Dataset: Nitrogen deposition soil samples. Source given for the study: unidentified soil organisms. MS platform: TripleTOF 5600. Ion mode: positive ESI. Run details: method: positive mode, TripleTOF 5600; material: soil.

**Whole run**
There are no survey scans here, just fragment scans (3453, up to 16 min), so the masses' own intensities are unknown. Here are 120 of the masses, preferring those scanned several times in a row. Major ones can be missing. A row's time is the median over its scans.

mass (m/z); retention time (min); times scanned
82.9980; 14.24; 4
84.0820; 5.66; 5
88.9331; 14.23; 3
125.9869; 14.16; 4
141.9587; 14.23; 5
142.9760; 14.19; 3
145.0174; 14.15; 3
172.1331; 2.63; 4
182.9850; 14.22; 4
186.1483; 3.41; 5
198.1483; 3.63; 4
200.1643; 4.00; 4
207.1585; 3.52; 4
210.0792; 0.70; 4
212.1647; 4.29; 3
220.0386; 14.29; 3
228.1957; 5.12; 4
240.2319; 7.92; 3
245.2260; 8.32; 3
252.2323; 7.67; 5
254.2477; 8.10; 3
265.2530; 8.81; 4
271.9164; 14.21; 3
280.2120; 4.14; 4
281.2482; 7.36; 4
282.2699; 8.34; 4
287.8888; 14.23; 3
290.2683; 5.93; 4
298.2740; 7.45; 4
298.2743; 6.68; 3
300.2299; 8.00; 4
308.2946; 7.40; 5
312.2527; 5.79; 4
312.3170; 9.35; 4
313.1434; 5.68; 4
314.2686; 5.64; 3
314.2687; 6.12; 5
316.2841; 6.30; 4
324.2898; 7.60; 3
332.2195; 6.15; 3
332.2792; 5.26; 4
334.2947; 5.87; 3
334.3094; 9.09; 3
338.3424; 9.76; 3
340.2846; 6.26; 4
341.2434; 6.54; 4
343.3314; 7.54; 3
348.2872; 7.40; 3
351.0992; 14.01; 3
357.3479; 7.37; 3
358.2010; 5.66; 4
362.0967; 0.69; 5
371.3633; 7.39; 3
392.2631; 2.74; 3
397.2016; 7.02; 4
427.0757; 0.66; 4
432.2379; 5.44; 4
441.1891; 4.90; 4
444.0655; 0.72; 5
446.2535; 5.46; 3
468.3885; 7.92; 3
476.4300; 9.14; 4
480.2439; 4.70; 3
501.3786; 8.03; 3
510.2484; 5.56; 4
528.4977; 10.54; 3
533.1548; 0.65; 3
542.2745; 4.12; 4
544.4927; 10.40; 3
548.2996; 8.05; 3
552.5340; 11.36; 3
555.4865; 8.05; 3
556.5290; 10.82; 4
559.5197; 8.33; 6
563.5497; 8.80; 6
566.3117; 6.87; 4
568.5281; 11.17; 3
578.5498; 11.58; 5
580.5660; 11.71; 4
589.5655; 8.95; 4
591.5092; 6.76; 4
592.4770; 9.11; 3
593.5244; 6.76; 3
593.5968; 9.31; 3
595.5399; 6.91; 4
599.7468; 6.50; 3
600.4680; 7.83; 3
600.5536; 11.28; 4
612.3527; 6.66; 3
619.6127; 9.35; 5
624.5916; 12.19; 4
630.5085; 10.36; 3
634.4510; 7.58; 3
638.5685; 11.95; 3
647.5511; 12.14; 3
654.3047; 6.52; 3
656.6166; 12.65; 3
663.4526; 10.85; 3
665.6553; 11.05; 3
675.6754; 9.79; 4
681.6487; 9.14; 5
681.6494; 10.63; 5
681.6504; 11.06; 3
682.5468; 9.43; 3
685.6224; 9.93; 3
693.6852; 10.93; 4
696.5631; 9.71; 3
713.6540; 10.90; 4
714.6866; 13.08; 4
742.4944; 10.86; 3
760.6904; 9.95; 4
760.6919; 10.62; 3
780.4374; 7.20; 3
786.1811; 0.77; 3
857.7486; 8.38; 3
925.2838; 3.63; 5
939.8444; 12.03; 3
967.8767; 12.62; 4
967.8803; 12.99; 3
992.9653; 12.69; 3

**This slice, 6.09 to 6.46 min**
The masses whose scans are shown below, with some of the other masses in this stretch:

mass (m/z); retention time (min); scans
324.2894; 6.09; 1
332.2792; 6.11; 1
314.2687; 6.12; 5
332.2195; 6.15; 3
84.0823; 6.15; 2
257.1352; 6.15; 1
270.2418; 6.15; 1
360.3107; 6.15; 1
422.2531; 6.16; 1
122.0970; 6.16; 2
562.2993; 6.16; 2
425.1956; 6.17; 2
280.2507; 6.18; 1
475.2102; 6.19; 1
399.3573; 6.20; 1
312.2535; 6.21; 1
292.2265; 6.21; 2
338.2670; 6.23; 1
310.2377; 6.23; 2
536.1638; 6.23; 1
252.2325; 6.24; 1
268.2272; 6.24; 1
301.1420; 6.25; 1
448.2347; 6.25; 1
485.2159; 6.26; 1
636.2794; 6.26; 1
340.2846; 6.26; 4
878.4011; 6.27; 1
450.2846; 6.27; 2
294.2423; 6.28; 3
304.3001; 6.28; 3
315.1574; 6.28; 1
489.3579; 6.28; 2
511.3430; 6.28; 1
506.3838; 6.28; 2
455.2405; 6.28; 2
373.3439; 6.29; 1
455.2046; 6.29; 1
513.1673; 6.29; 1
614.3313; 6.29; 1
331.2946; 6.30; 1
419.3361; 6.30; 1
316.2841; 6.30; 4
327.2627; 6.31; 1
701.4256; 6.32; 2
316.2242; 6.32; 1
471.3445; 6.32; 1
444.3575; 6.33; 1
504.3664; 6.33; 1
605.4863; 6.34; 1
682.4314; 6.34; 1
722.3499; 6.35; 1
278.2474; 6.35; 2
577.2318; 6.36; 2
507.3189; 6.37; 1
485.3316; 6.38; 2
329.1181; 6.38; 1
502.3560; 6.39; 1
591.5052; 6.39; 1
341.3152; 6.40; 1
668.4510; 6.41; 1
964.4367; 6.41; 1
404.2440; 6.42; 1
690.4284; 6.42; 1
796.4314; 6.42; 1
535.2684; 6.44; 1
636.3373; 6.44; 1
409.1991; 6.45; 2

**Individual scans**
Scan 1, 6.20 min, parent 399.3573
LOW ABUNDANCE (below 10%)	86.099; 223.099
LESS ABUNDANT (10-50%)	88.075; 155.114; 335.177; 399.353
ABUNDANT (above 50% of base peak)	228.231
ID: Best ion formula, uncertain: C23H47N2O3+. Confidence 0.85.
Annotated peaks:
- 88.075 = C4H10NO+
- 228.231 = C14H30NO+ (C9H17NO2 lost)

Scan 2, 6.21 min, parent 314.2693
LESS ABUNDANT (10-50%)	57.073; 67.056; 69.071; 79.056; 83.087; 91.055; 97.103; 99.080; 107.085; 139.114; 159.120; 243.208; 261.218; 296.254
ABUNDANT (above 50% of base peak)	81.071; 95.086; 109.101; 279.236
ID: The ion is C18H36NO3+. A better scan would help confirm this.

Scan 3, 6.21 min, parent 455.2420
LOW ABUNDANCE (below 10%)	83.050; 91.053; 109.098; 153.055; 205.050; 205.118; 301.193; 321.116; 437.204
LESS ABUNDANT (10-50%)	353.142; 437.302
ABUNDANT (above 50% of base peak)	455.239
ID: The ion is C25H36NaO6+. Another ion of the same compound would help confirm this.

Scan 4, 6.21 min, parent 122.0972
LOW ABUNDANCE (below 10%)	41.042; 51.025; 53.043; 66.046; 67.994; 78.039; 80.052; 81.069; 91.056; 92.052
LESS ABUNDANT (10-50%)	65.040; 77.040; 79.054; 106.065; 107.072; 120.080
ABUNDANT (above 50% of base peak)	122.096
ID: Best ion formula, uncertain: C8H12N+. A better scan would help confirm this. Confidence 0.67.
Chance of each structure for C8H11N [M+H]+:
- 0.30 2,4,6-Trimethylpyridine, Cc1cc(C)nc(C)c1
- 0.04 2,3,6-trimethylpyridine, Cc1ccc(C)c(C)n1
- 0.66 other
Annotated peaks:
- 79.054 = C6H7+ (C2H5N lost)
- 81.069 = C6H9+ (C2H3N lost)
- 106.065 = C7H8N+ (CH4 lost)
- 107.072 = C7H9N+•
- 122.096 = C8H12N+ (precursor)

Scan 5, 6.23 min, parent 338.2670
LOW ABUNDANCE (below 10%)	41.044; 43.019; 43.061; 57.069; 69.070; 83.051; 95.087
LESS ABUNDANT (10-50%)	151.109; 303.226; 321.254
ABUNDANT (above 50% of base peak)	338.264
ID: Low-mass fragments fit 69.070 C5H9+, 57.069 C4H9+, 43.019 C2H3O+. Formula: undetermined. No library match.

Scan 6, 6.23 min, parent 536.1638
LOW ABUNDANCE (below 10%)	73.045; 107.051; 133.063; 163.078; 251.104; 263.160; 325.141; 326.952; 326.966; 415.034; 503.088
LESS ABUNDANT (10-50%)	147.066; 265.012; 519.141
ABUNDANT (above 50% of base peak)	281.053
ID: Reads as siloxane background ion. A better scan would help confirm this. Confidence 0.93.

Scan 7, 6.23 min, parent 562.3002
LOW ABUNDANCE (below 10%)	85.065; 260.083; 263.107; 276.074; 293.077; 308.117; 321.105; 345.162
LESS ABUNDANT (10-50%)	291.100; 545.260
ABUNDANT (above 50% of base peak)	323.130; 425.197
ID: Best ion formula, uncertain: C30H44NO9+. Much of the strong signal is not assigned to this ion.

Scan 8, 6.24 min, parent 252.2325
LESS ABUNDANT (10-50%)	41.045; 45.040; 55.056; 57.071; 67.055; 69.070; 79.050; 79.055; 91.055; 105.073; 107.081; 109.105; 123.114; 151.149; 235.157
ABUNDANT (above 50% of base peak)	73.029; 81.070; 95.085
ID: The ion is C16H30NO+. Another ion of the same compound would help confirm this.

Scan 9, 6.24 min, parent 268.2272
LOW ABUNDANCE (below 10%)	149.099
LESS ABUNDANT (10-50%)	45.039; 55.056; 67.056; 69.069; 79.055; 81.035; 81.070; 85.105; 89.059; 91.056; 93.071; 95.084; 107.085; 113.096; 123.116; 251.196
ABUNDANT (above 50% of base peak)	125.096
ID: The ion is C16H30NO2+. Confidence 0.99.
Annotated peaks:
- 69.069 = C5H9+ (C11H21NO2 lost)
- 79.055 = C6H7+ (C10H23NO2 lost)
- 81.070 = C6H9+ (C10H21NO2 lost)
- 93.071 = C7H9+ (C9H21NO2 lost)
- 95.084 = C7H11+ (C9H19NO2 lost)
- 107.085 = C8H11+ (C8H19NO2 lost)
- 113.096 = C7H13O+ (C9H17NO lost)
- 123.116 = C9H15+ (C7H15NO2 lost)
- 125.096 = C8H13O+ (C8H17NO lost)

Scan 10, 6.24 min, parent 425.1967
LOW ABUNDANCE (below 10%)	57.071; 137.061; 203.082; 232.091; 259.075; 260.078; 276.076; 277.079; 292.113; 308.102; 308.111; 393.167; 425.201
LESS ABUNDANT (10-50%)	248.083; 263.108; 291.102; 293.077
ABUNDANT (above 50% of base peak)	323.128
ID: C25H29O6+; most likely C25H28O6 as [M+H]+. No structure assigned. Confidence 0.71.
Annotated peaks:
- 248.083 = C17H12O2+•
- 263.108 = C18H15O2+ (C7H14O4 lost)
- 291.102 = C19H15O3+ (C6H14O3 lost)
- 323.128 = C20H19O4+ (C5H10O2 lost)
- 393.167 = C24H25O5+ (CH4O lost)

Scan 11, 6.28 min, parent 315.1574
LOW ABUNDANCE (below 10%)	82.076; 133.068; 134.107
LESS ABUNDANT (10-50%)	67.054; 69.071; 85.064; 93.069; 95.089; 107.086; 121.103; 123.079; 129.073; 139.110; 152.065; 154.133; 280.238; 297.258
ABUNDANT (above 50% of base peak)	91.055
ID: Low-mass fragments fit 107.086 C8H11+, 91.055 C7H7+, 67.054 C5H7+. Possible markers: 91.055 (benzyl or tropylium). Formula: undetermined. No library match.

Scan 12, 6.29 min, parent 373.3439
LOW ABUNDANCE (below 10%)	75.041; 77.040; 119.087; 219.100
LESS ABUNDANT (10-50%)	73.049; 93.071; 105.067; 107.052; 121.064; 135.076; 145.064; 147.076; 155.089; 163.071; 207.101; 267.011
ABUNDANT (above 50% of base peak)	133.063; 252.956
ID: Low-mass fragments fit 147.076 C5H11N2O3+, 93.071 C7H9+. Formula: undetermined. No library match.

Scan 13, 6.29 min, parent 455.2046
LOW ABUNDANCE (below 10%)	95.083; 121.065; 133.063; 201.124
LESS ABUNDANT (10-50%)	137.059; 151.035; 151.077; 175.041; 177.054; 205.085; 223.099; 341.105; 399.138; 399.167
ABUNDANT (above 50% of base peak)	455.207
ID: The ion is C26H31O7+. A better scan would help confirm this.

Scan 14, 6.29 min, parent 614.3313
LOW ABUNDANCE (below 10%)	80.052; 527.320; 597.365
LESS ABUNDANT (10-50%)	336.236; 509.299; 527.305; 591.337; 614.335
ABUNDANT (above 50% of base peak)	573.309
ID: Tentative formulas, best first: C34H48NO9+ 0.18. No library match.

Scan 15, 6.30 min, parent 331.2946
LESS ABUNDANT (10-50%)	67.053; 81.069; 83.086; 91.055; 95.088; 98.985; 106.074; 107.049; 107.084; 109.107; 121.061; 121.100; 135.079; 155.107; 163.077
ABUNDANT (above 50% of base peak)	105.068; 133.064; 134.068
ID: The ion is C18H39N2O3+. Another ion of the same compound would help confirm this.

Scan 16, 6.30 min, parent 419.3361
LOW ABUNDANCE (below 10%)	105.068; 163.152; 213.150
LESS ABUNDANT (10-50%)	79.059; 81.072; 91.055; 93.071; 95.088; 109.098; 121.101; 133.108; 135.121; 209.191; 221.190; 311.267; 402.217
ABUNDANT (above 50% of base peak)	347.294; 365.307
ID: Best ion formula, uncertain: C23H47O6+. Confidence 0.82.
Annotated peaks:
- 121.101 = C9H13+
- 209.191 = C14H25O+
- 221.190 = C15H25O+
- 347.294 = C23H39O2+
- 365.307 = C23H41O3+ (3 H2O lost)

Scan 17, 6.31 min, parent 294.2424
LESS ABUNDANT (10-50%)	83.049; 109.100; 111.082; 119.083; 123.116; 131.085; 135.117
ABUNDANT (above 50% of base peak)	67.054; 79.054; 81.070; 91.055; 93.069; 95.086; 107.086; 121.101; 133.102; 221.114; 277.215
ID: The ion is C18H32NO2+. Confidence 1.00.
Annotated peaks:
- 67.054 = C5H7+
- 79.054 = C6H7+
- 81.070 = C6H9+
- 83.049 = C5H7O+
- 91.055 = C7H7+
- 93.069 = C7H9+
- 95.086 = C7H11+ (C11H21NO2 lost)
- 107.086 = C8H11+ (C10H21NO2 lost)
- 121.101 = C9H13+ (C9H19NO2 lost)
- 131.085 = C10H11+
- 133.102 = C10H13+ (C8H19NO2 lost)
- 135.117 = C10H15+ (C8H17NO2 lost)
- 277.215 = C18H29O2+ (NH3 lost)

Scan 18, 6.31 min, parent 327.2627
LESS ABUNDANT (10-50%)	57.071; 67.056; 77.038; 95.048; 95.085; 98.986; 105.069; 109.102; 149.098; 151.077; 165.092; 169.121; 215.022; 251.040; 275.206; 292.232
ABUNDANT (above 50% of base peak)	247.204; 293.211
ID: Low-mass fragments fit 77.038 C6H5+, 57.071 C4H9+. Formula: undetermined. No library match.

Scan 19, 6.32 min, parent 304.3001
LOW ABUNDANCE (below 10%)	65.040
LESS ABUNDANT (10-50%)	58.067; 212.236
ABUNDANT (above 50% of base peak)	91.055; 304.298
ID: [M]+ of C21H38N: Benzododecinium, CCCCCCCCCCCC[N+](C)(C)Cc1ccccc1, or an isomer much like it. Confidence 0.96. Class: Benzene and substituted derivatives.
Chance of each structure for C21H38N [M]+:
- 0.48 Benzododecinium, CCCCCCCCCCCC[N+](C)(C)Cc1ccccc1
- 0.52 other
Annotated peaks:
- 91.055 = C7H7+
- 212.236 = C14H30N+ (C7H8 lost)
- 304.298 = C21H38N+ (precursor)

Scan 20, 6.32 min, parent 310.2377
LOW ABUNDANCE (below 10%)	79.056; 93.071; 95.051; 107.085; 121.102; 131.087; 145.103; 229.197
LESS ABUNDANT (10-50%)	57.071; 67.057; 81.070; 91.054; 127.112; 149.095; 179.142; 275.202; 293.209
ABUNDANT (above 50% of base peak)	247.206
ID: The ion is C18H32NO3+. Confidence 1.00.
Annotated peaks:
- 81.070 = C6H9+
- 91.054 = C7H7+
- 93.071 = C7H9+
- 107.085 = C8H11+
- 121.102 = C9H13+ (C9H19NO3 lost)
- 127.112 = C8H15O+ (C10H17NO2 lost)
- 149.095 = C10H13O+ (C8H19NO2 lost)
- 179.142 = C12H19O+ (C6H13NO2 lost)
- 247.206 = C17H27O+ (CH5NO2 lost)
- 275.202 = C18H27O2+ (H2O + NH3 lost)
- 293.209 = C18H29O3+ (NH3 lost)

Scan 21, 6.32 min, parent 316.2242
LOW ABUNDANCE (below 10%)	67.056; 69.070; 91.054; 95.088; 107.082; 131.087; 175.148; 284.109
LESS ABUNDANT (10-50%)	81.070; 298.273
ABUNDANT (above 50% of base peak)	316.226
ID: The ion is C18H31NNaO2+. Another ion of the same compound would help confirm this. Confidence 0.98.
Annotated peaks:
- 69.070 = C5H9+
- 81.070 = C6H9+
- 91.054 = C7H7+
- 175.148 = C13H19+ (C5H12NNaO2 lost)
- 316.226 = C18H31NNaO2+ (precursor)

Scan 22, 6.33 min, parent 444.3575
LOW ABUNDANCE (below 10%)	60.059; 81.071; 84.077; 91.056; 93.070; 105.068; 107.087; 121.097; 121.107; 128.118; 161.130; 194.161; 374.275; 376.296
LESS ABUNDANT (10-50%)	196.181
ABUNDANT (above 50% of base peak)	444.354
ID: Neutral losses: C5H8 to 376.296. Low-mass fragments fit 93.070 C7H9+, 81.071 C6H9+. Tentative formulas, best first: C27H46N3O2+ 0.19. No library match.

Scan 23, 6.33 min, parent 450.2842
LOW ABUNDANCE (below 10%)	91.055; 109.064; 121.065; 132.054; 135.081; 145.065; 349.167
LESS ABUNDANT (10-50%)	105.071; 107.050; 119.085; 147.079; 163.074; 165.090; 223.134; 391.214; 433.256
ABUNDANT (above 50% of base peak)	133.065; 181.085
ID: C25H40NO6+; most likely C25H36O6 as [M+NH4]+. No structure assigned. Confidence 0.99. Class: Benzene and substituted derivatives.
Annotated peaks:
- 105.071 = C8H9+
- 107.050 = C7H7O+
- 119.085 = C9H11+
- 121.065 = C8H9O+
- 133.065 = C9H9O+
- 135.081 = C9H11O+
- 145.065 = C10H9O+
- 147.079 = C10H11O+
- 165.090 = C10H13O2+
- 223.134 = C13H19O3+
- 391.214 = C22H31O6+ (C3H9N lost)
- 433.256 = C25H37O6+ (NH3 lost)

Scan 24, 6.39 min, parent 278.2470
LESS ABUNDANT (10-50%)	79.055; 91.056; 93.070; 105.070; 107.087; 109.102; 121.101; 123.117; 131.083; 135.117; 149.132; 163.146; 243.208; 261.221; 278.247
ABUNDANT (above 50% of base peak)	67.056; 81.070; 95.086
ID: The ion is C18H32NO+. Confidence 0.98. Class: Fatty Acyls.
Annotated peaks:
- 79.055 = C6H7+ (C12H25NO lost)
- 81.070 = C6H9+ (C12H23NO lost)
- 93.070 = C7H9+ (C11H23NO lost)
- 95.086 = C7H11+ (C11H21NO lost)
- 105.070 = C8H9+ (C10H23NO lost)
- 109.102 = C8H13+ (C10H19NO lost)
- 121.101 = C9H13+ (C9H19NO lost)
- 123.117 = C9H15+ (C9H17NO lost)
- 135.117 = C10H15+ (C8H17NO lost)
- 149.132 = C11H17+ (C7H15NO lost)
- 261.221 = C18H29O+ (NH3 lost)
- 278.247 = C18H32NO+ (precursor)

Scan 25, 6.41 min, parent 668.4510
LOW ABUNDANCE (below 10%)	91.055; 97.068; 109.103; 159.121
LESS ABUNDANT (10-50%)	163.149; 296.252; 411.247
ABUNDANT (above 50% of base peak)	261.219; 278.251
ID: Low-mass fragments fit 163.149 C12H19+, 91.055 C7H7+. Formula: undetermined. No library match.

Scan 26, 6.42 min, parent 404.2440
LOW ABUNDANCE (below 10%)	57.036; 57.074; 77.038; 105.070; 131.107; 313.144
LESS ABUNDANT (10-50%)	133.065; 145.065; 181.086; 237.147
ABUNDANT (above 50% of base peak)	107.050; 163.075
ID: The ion is C23H34NO5+. Confidence 0.98.
Annotated peaks:
- 105.070 = C8H9+
- 107.050 = C7H7O+
- 131.107 = C7H15O2+
- 133.065 = C9H9O+
- 145.065 = C10H9O+
- 163.075 = C10H11O2+
- 181.086 = C10H13O3+
- 237.147 = C14H21O3+ (C9H13NO2 lost)

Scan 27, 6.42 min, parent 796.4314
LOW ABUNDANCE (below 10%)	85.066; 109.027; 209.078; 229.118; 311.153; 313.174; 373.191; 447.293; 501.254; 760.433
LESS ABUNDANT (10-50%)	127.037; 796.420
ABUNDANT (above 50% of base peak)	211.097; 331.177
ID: Best ion formula, uncertain: C37H66NO17+. Confidence 0.84. Class: Saccharolipids.
Annotated peaks:
- 85.066 = C5H9O+
- 211.097 = C11H15O4+
- 331.177 = C16H27O7+
- 447.293 = C23H43O8+
- 501.254 = C21H41O13+

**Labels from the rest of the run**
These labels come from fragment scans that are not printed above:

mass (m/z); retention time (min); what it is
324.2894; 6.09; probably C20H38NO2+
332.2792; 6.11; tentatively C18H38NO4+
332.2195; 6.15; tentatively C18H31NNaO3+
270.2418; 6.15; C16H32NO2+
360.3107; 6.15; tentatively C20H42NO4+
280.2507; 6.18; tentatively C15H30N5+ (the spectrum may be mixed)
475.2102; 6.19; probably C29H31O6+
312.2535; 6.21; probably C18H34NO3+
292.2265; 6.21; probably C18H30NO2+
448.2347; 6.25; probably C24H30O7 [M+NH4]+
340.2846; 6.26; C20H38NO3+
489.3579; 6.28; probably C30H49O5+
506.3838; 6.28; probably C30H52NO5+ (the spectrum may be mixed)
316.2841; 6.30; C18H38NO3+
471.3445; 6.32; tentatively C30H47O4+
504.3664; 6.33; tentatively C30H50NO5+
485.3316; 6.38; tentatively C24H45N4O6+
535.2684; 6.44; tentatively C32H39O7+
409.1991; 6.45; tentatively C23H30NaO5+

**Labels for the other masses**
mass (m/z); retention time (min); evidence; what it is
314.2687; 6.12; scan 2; probably C18H36NO3+
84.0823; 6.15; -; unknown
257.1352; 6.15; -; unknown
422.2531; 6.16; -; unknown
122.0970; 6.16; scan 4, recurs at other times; tentatively C8H12N+ (perhaps background, or a peak's tail)
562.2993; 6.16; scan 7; tentatively C30H44NO9+ (the spectrum may be mixed)
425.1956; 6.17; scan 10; probably C25H28O6 [M+H]+
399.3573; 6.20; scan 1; tentatively C23H47N2O3+
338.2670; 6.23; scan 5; unknown
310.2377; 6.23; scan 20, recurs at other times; C18H32NO3+ (perhaps background, or a peak's tail)
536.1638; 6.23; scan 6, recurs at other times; probably a siloxane background ion (perhaps background, or a peak's tail)
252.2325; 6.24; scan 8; probably C16H30NO+
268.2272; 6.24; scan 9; C16H30NO2+
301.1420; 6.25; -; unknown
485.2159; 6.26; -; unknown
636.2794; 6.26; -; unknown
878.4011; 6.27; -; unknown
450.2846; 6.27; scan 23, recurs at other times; probably C25H36O6 [M+NH4]+ (perhaps background, or a peak's tail)
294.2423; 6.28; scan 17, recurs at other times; C18H32NO2+ (perhaps background, or a peak's tail)
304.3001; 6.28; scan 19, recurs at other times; Benzododecinium or an isomer, C21H38N [M]+, usually a lab contaminant (perhaps background, or a peak's tail)
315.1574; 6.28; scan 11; unknown
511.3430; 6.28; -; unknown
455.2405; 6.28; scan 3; probably C25H36NaO6+
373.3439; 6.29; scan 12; unknown
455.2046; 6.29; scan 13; probably C26H31O7+
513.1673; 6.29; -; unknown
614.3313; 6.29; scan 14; unknown
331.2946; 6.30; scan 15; probably C18H39N2O3+
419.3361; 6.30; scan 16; tentatively C23H47O6+
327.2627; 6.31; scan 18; unknown
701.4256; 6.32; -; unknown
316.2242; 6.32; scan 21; probably C18H31NNaO2+
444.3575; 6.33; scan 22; unknown
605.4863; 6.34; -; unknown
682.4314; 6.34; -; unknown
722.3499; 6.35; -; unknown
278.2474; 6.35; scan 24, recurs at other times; C18H32NO+ (perhaps background, or a peak's tail)
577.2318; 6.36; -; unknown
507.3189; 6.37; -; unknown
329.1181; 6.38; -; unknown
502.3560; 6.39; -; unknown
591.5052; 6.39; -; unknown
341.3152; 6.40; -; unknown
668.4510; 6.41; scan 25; unknown
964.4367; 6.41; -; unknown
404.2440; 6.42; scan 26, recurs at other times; C23H34NO5+ (perhaps background, or a peak's tail)
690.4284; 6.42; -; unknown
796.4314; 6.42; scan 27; tentatively C37H66NO17+
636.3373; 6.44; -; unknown